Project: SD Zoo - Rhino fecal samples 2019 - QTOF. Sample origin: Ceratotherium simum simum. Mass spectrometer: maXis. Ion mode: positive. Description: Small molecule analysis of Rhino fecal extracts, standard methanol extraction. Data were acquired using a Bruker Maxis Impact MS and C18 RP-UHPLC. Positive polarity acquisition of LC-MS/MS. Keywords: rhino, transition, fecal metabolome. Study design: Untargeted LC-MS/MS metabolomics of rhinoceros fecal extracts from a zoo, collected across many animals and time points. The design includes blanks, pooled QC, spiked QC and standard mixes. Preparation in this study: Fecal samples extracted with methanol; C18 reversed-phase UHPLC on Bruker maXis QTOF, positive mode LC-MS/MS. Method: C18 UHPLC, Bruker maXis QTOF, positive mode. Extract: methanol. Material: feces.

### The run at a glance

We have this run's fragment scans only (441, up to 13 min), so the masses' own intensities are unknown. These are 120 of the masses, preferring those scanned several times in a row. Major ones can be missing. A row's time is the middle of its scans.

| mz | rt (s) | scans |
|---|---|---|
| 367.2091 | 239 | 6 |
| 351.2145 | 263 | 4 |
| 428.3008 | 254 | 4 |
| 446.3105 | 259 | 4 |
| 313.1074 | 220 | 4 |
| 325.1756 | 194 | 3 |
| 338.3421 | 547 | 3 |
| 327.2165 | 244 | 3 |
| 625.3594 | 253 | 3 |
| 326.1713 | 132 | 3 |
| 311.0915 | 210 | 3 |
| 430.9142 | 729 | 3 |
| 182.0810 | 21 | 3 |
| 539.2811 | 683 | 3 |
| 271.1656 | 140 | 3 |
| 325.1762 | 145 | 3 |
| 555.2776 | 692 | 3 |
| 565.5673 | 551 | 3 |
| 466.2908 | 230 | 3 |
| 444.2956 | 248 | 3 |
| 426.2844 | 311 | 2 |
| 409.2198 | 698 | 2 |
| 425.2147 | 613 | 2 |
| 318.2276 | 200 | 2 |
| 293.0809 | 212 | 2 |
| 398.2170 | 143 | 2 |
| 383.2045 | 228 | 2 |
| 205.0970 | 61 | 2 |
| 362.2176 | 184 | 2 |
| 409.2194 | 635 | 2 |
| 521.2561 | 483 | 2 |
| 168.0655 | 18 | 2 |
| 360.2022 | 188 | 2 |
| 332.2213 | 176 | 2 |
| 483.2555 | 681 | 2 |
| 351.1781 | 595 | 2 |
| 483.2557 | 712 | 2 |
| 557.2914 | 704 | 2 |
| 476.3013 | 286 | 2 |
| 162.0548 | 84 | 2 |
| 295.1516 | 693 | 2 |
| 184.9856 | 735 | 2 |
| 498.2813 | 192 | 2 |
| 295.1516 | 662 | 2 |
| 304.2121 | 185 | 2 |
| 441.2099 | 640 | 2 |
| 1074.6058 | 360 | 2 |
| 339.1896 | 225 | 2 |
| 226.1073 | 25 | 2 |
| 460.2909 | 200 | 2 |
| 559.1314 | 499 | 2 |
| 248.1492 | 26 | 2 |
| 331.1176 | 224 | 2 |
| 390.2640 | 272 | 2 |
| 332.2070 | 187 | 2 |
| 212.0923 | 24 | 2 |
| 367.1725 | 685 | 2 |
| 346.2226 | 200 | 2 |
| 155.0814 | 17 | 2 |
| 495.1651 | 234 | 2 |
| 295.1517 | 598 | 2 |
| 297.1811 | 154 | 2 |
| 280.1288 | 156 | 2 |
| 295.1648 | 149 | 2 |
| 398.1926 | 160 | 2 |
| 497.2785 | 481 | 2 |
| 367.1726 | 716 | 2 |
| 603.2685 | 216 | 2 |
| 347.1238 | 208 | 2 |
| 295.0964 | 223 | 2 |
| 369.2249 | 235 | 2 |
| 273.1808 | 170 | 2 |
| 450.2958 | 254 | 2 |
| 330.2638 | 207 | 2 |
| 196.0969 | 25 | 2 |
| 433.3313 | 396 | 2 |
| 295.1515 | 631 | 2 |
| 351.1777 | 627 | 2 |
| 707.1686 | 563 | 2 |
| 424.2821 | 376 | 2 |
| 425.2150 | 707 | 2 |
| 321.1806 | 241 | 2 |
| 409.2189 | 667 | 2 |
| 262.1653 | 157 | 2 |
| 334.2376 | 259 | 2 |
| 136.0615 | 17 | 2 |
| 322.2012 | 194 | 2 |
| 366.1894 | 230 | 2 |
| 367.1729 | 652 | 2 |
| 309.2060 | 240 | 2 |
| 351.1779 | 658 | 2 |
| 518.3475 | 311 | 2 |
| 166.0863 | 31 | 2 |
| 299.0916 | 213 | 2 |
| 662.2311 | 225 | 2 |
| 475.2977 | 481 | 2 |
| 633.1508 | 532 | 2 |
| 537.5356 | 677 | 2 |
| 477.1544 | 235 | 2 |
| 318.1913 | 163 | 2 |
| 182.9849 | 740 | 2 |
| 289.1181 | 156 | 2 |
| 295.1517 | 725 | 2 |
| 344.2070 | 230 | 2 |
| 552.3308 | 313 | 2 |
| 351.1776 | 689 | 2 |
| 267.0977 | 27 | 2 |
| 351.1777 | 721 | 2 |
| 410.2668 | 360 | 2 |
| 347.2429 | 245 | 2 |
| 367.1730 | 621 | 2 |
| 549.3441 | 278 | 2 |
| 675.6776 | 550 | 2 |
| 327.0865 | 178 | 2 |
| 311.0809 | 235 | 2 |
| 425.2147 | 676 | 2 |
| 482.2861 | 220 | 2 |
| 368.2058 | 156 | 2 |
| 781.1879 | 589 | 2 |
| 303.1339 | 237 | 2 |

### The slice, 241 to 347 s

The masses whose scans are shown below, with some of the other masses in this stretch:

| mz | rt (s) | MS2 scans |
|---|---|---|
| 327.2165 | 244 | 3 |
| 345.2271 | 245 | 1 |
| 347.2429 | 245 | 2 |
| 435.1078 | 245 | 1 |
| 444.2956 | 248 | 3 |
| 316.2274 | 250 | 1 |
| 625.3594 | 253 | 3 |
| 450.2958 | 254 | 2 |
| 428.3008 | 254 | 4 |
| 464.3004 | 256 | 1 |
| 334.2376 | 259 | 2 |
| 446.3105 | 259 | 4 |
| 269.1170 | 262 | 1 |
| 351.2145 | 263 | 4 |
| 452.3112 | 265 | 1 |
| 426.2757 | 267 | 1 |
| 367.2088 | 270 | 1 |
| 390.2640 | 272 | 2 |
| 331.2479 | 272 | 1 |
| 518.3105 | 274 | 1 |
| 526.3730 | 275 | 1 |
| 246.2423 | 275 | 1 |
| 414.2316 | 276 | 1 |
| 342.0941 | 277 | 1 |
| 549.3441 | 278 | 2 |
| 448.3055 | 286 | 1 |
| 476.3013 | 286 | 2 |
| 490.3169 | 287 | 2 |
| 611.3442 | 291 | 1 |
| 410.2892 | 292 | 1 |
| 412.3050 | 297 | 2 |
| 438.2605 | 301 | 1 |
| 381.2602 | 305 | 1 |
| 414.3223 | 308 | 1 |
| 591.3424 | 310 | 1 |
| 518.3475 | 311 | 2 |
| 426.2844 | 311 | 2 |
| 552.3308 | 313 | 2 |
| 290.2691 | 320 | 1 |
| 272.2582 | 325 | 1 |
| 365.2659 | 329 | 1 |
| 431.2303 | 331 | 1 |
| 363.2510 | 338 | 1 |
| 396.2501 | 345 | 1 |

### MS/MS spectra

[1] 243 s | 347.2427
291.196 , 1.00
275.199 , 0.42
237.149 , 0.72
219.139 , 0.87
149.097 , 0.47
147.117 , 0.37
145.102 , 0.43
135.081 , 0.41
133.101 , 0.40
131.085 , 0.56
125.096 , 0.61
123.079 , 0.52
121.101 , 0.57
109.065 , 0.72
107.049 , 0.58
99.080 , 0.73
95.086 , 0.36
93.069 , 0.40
Tentative composition C18H35O6+.
Fragment ions: 93.069: C7H9+; 95.086: C7H11+; 99.080: C6H11O+; 107.049: C7H7O+; 109.065: C7H9O+; 121.101: C9H13+; 123.079: C8H11O+; 125.096: C8H13O+; 131.085: C10H11+; 133.101: C10H13+; 135.081: C9H11O+; 147.117: C11H15+; 149.097: C10H13O+; 275.199: C18H27O2+

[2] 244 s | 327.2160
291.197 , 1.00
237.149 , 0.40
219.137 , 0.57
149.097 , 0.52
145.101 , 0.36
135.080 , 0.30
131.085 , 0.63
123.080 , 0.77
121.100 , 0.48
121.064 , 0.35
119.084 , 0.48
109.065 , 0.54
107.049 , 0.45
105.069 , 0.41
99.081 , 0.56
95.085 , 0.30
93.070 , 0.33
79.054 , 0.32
Likely formula C18H30O5 ([M+H]+, ion C18H31O5+).
Fragment ions: 79.054: C6H7+; 93.070: C7H9+; 95.085: C7H11+; 99.081: C6H11O+; 105.069: C8H9+; 107.049: C7H7O+; 109.065: C7H9O+; 121.064: C8H9O+; 123.080: C8H11O+; 131.085: C10H11+; 135.080: C9H11O+; 145.101: C11H13+; 149.097: C10H13O+; 237.149: C14H21O3+ (C4H10O2 lost); 291.197: C18H27O3+ (2 H2O lost)

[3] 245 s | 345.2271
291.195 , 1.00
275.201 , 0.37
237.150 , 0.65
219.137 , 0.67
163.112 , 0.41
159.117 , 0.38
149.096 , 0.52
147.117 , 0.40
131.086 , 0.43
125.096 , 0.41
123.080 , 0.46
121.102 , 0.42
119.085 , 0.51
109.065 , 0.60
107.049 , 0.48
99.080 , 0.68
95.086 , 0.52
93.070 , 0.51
Likely formula C18H32O6 ([M+H]+, ion C18H33O6+).
Chance of each structure for C18H32O6 [M+H]+: delta14-9-PhytoF, CCC(O)C=CC(O)C1CC(O)C(CCCCCCCC(=O)O)O1 0.07; FA 18:2+4O, CCC(O)C1CC(O)C(C=CC(O)CCCCCCCC(=O)O)O1 0.05; delta14-10-PhytoF, CCC(O)C=CC1OC(C(O)CCCCCCCC(=O)O)CC1O 0.04; other 0.84
Fragment ions: 93.070: C7H9+; 95.086: C7H11+; 99.080: C6H11O+; 107.049: C7H7O+; 109.065: C7H9O+; 119.085: C9H11+; 121.102: C9H13+; 123.080: C8H11O+; 125.096: C8H13O+; 131.086: C10H11+; 147.117: C11H15+; 149.096: C10H13O+; 159.117: C12H15+; 163.112: C11H15O+; 291.195: C18H27O3+ (3 H2O lost)

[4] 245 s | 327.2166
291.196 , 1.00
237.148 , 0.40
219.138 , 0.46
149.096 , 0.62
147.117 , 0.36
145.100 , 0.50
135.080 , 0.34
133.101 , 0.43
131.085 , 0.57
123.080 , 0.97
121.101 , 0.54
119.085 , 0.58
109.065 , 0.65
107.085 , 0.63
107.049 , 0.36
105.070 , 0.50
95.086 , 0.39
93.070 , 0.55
Appears at about the same time as scan 3, and the two masses fit one molecule, C18H32O6, as [M+H]+ there and [M+H-H2O]+ here. So this ion is probably C18H31O5+.
Fragment ions: 93.070: C7H9+; 95.086: C7H11+; 105.070: C8H9+; 107.049: C7H7O+; 107.085: C8H11+; 109.065: C7H9O+; 119.085: C9H11+; 121.101: C9H13+; 123.080: C8H11O+; 131.085: C10H11+; 133.101: C10H13+; 135.080: C9H11O+; 147.117: C11H15+; 149.096: C10H13O+; 237.148: C14H21O3+ (C4H10O2 lost); 291.196: C18H27O3+ (2 H2O lost)

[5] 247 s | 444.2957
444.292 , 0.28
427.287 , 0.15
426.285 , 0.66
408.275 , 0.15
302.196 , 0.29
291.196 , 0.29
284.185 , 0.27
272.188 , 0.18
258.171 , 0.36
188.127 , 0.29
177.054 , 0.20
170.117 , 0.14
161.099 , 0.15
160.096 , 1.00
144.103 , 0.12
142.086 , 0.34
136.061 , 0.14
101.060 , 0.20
Tentative composition C23H42NO7+.
Fragment ions: 101.060: C5H9O2+; 136.061: C4H10NO4+; 142.086: C7H12NO2+; 160.096: C7H14NO3+; 170.117: C9H16NO2+; 177.054: C10H9O3+; 188.127: C9H18NO3+; 258.171: C13H24NO4+; 284.185: C15H26NO4+; 302.196: C15H28NO5+; 408.275: C23H38NO5+ (2 H2O lost); 426.285: C23H40NO6+ (H2O lost); 444.292: C23H42NO7+ (precursor)

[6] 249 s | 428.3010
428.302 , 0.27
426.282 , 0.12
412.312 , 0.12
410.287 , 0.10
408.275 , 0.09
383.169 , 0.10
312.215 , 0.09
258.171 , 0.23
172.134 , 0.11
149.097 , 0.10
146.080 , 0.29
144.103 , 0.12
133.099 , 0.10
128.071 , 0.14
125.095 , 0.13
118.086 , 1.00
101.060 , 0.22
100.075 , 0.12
Composition C23H42NO6+; not identified further.
Fragment ions: 100.075: C5H10NO+; 101.060: C5H9O2+; 118.086: C5H12NO2+; 125.095: C8H13O+; 128.071: C6H10NO2+; 146.080: C6H12NO3+; 258.171: C13H24NO4+; 428.302: C23H42NO6+ (precursor)

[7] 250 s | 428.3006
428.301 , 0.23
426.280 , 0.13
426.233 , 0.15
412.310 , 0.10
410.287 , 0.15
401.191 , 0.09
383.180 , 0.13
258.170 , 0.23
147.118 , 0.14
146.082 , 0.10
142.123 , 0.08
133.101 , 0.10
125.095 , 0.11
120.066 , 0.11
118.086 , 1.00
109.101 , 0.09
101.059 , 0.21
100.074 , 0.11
Composition C23H42NO6+; not identified further.
Fragment ions: 101.059: C5H9O2+; 109.101: C8H13+; 118.086: C5H12NO2+; 120.066: C4H10NO3+; 125.095: C8H13O+; 133.101: C10H13+; 142.123: C8H16NO+; 146.082: C6H12NO3+; 147.118: C11H15+; 258.170: C13H24NO4+; 428.301: C23H42NO6+ (precursor)

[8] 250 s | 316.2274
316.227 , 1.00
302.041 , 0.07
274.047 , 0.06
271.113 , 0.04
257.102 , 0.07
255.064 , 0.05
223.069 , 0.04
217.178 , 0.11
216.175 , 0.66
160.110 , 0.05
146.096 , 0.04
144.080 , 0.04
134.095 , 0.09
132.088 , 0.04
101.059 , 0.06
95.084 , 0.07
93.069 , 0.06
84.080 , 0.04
Likely formula C20H29NO2 ([M+H]+, ion C20H30NO2+).
Fragment ions: 84.080: C5H10N+; 93.069: C7H9+; 101.059: C5H9O2+; 144.080: C10H10N+; 146.096: C10H12N+; 216.175: C15H22N+; 316.227: C20H30NO2+ (precursor)

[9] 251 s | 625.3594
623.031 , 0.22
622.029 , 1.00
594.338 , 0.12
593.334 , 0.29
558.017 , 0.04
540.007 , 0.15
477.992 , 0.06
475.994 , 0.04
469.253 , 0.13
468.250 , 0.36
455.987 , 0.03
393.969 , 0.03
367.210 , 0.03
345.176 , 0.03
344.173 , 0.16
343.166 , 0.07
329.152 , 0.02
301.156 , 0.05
Composition C34H49N4O7+; not identified further. A better scan would help confirm this. Some main peaks are unassigned, so the spectrum may be mixed.

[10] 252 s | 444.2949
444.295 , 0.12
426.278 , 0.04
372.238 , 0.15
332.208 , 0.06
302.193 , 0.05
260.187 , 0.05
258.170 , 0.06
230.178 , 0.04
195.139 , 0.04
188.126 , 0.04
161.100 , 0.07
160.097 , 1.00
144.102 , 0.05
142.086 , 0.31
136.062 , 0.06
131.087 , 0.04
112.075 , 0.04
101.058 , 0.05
Tentative composition C23H42NO7+. A better scan would help confirm this.
Fragment ions: 142.086: C7H12NO2+; 144.102: C7H14NO2+; 160.097: C7H14NO3+; 195.139: C12H19O2+; 258.170: C13H24NO4+; 332.208: C16H30NO6+; 372.238: C19H34NO6+ (C4H8O lost); 444.295: C23H42NO7+ (precursor)

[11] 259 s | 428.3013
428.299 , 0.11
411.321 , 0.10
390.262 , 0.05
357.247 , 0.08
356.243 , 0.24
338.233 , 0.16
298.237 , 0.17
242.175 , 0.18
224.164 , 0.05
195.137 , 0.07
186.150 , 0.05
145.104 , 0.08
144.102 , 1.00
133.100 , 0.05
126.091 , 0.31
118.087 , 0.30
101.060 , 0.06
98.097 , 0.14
Tentative composition C23H42NO6+.
Fragment ions: 98.097: C6H12N+; 101.060: C5H9O2+; 118.087: C5H12NO2+; 126.091: C7H12NO+; 133.100: C10H13+; 144.102: C7H14NO2+; 186.150: C10H20NO2+; 195.137: C12H19O2+; 224.164: C13H22NO2+; 242.175: C13H24NO3+; 298.237: C17H32NO3+; 338.233: C19H32NO4+ (C4H10O2 lost); 356.243: C19H34NO5+ (C4H8O lost); 428.299: C23H42NO6+ (precursor)

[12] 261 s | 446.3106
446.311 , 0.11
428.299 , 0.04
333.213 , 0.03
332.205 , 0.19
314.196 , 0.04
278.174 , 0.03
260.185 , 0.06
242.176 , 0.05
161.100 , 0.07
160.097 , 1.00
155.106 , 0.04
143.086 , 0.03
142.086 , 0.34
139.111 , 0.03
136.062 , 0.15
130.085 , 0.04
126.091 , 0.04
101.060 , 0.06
Tentative composition C23H44NO7+. This ion alone may not settle the call.
Fragment ions: 101.060: C5H9O2+; 142.086: C7H12NO2+; 155.106: C9H15O2+; 160.097: C7H14NO3+; 242.176: C13H24NO3+; 260.185: C13H26NO4+; 314.196: C16H28NO5+; 332.205: C16H30NO6+; 446.311: C23H44NO7+ (precursor)

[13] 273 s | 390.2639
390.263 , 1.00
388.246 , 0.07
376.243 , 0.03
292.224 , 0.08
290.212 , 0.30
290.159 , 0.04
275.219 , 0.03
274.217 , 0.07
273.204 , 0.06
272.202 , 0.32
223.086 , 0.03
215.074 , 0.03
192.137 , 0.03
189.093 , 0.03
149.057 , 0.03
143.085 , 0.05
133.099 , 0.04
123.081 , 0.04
Composition C23H36NO4+; not identified further.
Fragment ions: 143.085: C11H11+; 272.202: C18H26NO+; 274.217: C18H28NO+; 290.212: C18H28NO2+; 390.263: C23H36NO4+ (precursor)

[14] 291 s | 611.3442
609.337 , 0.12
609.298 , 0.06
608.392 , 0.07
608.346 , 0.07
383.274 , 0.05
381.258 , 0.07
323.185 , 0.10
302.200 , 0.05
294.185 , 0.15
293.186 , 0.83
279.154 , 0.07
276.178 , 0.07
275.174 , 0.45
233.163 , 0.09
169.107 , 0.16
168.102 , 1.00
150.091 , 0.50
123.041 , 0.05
Likely formula C33H46N4O7 ([M+H]+, ion C33H47N4O7+). Class: Tetrapyrroles and derivatives. A better scan would help confirm this.
Fragment ions: 123.041: C2H7N2O4+; 150.091: C9H12NO+; 168.102: C9H14NO2+; 275.174: C16H23N2O2+; 293.186: C16H25N2O3+; 294.185: C20H24NO+; 323.185: C18H27O5+; 381.258: C29H33+

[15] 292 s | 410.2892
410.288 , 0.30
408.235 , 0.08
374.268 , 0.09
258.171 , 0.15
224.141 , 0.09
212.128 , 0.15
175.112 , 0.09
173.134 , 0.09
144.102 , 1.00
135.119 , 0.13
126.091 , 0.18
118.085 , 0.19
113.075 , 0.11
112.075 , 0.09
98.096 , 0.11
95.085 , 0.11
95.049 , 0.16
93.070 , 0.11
Tentative composition C23H40NO5+. A better scan would help confirm this.
Fragment ions: 93.070: C7H9+; 95.049: C6H7O+; 95.085: C7H11+; 98.096: C6H12N+; 112.075: C6H10NO+; 126.091: C7H12NO+; 144.102: C7H14NO2+; 175.112: C12H15O+; 212.128: C11H18NO3+; 374.268: C23H36NO3+ (2 H2O lost); 410.288: C23H40NO5+ (precursor)

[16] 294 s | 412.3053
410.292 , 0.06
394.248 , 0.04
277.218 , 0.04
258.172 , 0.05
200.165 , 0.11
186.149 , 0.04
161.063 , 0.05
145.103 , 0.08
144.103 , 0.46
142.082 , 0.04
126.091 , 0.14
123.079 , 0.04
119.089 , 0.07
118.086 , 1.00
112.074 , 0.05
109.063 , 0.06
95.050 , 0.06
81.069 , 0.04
Likely formula C23H41NO5 ([M+H]+, ion C23H42NO5+).
Fragment ions: 81.069: C6H9+; 95.050: C6H7O+; 118.086: C5H12NO2+; 126.091: C7H12NO+; 144.103: C7H14NO2+; 186.149: C10H20NO2+; 200.165: C11H22NO2+

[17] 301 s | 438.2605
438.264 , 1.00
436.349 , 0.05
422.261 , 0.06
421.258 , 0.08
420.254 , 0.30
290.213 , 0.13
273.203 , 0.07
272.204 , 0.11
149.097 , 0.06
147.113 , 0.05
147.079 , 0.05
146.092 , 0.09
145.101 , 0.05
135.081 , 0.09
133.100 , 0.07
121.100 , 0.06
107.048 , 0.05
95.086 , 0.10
Small ions: 147.113 C6H15N2O2+, 146.092 C5H12N3O2+, 145.101 C11H13+, 135.081 C9H11O+, 95.086 C7H11+.

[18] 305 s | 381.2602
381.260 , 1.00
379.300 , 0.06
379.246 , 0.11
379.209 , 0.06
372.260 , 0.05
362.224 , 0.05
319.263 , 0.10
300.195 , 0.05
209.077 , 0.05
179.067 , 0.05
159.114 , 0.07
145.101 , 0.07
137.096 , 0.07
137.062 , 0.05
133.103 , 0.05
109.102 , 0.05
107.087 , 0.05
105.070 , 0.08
Tentative composition C23H35F2O2+. A better scan would help confirm this.

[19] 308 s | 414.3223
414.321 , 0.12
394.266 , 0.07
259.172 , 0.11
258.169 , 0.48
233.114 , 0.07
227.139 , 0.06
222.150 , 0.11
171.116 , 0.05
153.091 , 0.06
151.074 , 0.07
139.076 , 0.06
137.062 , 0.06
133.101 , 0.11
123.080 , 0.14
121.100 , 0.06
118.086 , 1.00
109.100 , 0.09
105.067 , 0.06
Composition C23H44NO5+; not identified further. A better scan would help confirm this.
Chance of each structure for C23H43NO5 [M+H]+: 18-[[(1S)-1-carboxybutyl]amino]-18-oxooctadecanoic acid, CCCC(NC(=O)CCCCCCCCCCCCCCCCC(=O)O)C(=O)O 0.13; other 0.87
Fragment ions: 118.086: C5H12NO2+; 123.080: C8H11O+; 133.101: C10H13+; 153.091: C9H13O2+; 171.116: C13H15+; 222.150: C13H20NO2+; 414.321: C23H44NO5+ (precursor)

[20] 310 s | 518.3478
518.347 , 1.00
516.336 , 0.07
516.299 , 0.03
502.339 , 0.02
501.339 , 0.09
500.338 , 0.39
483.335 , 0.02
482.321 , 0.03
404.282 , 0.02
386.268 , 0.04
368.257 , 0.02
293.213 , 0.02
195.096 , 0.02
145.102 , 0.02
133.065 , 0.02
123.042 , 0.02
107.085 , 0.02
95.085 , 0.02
Tentative composition C30H48NO6+.
Fragment ions: 95.085: C7H11+; 107.085: C8H11+; 133.065: C9H9O+; 145.102: C11H13+; 368.257: C24H34NO2+; 386.268: C24H36NO3+; 500.338: C30H46NO5+ (H2O lost); 518.347: C30H48NO6+ (precursor)

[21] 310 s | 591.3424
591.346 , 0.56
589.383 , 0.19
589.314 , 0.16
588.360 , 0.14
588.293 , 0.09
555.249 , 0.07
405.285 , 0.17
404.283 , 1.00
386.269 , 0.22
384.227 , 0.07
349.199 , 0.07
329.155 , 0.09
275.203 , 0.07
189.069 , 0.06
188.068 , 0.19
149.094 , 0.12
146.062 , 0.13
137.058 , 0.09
Likely formula C35H46N2O6 ([M+H]+, ion C35H47N2O6+). A better scan would help confirm this.
Fragment ions: 386.269: C24H36NO3+; 404.283: C27H36N2O+•; 591.346: C35H47N2O6+ (precursor)

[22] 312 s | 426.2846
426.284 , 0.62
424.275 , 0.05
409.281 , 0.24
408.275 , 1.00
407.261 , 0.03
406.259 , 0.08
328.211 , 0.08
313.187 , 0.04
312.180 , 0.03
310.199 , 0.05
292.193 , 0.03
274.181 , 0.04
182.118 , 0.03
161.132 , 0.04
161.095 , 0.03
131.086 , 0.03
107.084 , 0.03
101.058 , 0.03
Likely formula C23H39NO6 ([M+H]+, ion C23H40NO6+). A better scan would help confirm this.
Fragment ions: 328.211: C17H30NO5+ (C6H10O lost); 408.275: C23H38NO5+ (H2O lost); 426.284: C23H40NO6+ (precursor)

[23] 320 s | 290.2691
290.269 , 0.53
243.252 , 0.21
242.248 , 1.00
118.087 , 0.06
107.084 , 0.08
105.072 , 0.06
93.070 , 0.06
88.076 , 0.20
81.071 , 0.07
Tentative composition C16H36NO3+.
Chance of each structure for C16H36NO3 [M]+: dodecyl-hydroxy-bis(2-hydroxyethyl)azanium, CCCCCCCCCCCC[N+](O)(CCO)CCO 0.43; other 0.57
Fragment ions: 88.076: C4H10NO+; 93.070: C7H9+; 118.087: C5H12NO2+; 242.248: C15H32NO+ (CH4O2 lost); 290.269: C16H36NO3+ (precursor)

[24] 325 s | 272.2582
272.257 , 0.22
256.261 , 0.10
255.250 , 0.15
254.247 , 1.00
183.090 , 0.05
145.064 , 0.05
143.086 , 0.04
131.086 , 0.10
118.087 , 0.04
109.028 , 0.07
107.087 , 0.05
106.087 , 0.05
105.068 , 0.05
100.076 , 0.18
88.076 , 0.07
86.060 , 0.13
Likely formula C16H33NO2 ([M+H]+, ion C16H34NO2+).

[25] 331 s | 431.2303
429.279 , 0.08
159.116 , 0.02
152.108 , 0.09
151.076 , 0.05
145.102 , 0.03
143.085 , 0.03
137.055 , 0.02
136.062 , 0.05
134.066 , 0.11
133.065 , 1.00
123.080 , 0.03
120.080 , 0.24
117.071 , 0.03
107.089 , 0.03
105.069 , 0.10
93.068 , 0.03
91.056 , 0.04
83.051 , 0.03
Small ions: 152.108 C9H14NO+, 136.062 C5H6N5+, 105.069 C8H9+.

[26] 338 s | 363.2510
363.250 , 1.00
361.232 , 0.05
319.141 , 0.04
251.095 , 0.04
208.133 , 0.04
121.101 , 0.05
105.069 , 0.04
Tentative composition C20H36NaO4+. A better scan would help confirm this.

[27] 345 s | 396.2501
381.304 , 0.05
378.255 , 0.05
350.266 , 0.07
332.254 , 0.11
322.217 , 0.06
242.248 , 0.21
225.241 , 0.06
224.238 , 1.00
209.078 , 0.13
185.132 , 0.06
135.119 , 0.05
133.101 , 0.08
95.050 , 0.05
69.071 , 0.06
Tentative composition C18H39NO6P+. A better scan would help confirm this.
Fragment ions: 95.050: C6H7O+; 133.101: C10H13+; 185.132: C14H17+; 224.238: C15H30N+; 242.248: C15H32NO+

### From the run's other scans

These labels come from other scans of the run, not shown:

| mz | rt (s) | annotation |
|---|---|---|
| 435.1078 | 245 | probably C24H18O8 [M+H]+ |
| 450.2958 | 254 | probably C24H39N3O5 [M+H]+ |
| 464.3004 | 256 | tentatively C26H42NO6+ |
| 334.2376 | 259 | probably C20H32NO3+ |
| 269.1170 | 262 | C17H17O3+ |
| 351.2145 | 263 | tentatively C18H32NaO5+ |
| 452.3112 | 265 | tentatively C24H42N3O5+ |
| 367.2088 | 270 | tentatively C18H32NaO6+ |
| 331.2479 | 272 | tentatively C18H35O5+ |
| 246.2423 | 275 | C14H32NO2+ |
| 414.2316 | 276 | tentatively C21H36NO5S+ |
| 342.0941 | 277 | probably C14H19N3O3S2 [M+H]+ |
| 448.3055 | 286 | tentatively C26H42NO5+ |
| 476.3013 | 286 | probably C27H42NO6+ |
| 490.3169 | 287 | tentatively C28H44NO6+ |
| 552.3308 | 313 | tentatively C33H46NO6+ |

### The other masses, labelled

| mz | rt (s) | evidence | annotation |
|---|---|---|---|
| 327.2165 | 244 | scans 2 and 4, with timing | probably [M+H-H2O]+ of the molecule that gives 345.2271 (C18H32O6) |
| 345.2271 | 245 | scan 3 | probably C18H32O6 [M+H]+ |
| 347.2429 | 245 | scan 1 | tentatively C18H35O6+ |
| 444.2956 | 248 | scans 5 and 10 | tentatively C23H42NO7+ |
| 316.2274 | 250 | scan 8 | probably C20H29NO2 [M+H]+ |
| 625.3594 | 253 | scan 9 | probably C34H49N4O7+ (the spectrum may be mixed) |
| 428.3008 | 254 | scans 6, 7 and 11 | C23H42NO6+ |
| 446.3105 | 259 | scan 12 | tentatively C23H44NO7+ |
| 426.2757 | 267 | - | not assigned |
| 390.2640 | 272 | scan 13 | C23H36NO4+ |
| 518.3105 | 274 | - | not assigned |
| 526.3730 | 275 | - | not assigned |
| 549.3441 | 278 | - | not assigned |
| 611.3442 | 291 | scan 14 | probably C33H46N4O7 [M+H]+ |
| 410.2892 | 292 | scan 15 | tentatively C23H40NO5+ |
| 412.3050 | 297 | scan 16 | probably C23H41NO5 [M+H]+ |
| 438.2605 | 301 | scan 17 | not assigned |
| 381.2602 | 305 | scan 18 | tentatively C23H35F2O2+ |
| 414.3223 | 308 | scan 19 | probably C23H44NO5+ |
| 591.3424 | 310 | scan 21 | probably C35H46N2O6 [M+H]+ |
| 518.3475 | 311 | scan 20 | tentatively C30H48NO6+ |
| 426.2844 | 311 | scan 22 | probably C23H39NO6 [M+H]+ |
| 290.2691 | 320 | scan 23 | tentatively C16H36NO3+ |
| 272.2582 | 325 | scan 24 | probably C16H33NO2 [M+H]+ |
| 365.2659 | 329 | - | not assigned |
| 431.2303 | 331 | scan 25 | not assigned |
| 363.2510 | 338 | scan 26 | tentatively C20H36NaO4+ |
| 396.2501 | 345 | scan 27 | tentatively C18H39NO6P+ |

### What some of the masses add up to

- At 245 s, 2 masses probably come from one molecule, C18H32O6: 345.2271 [M+H]+ and 327.2165 [M+H-H2O]+.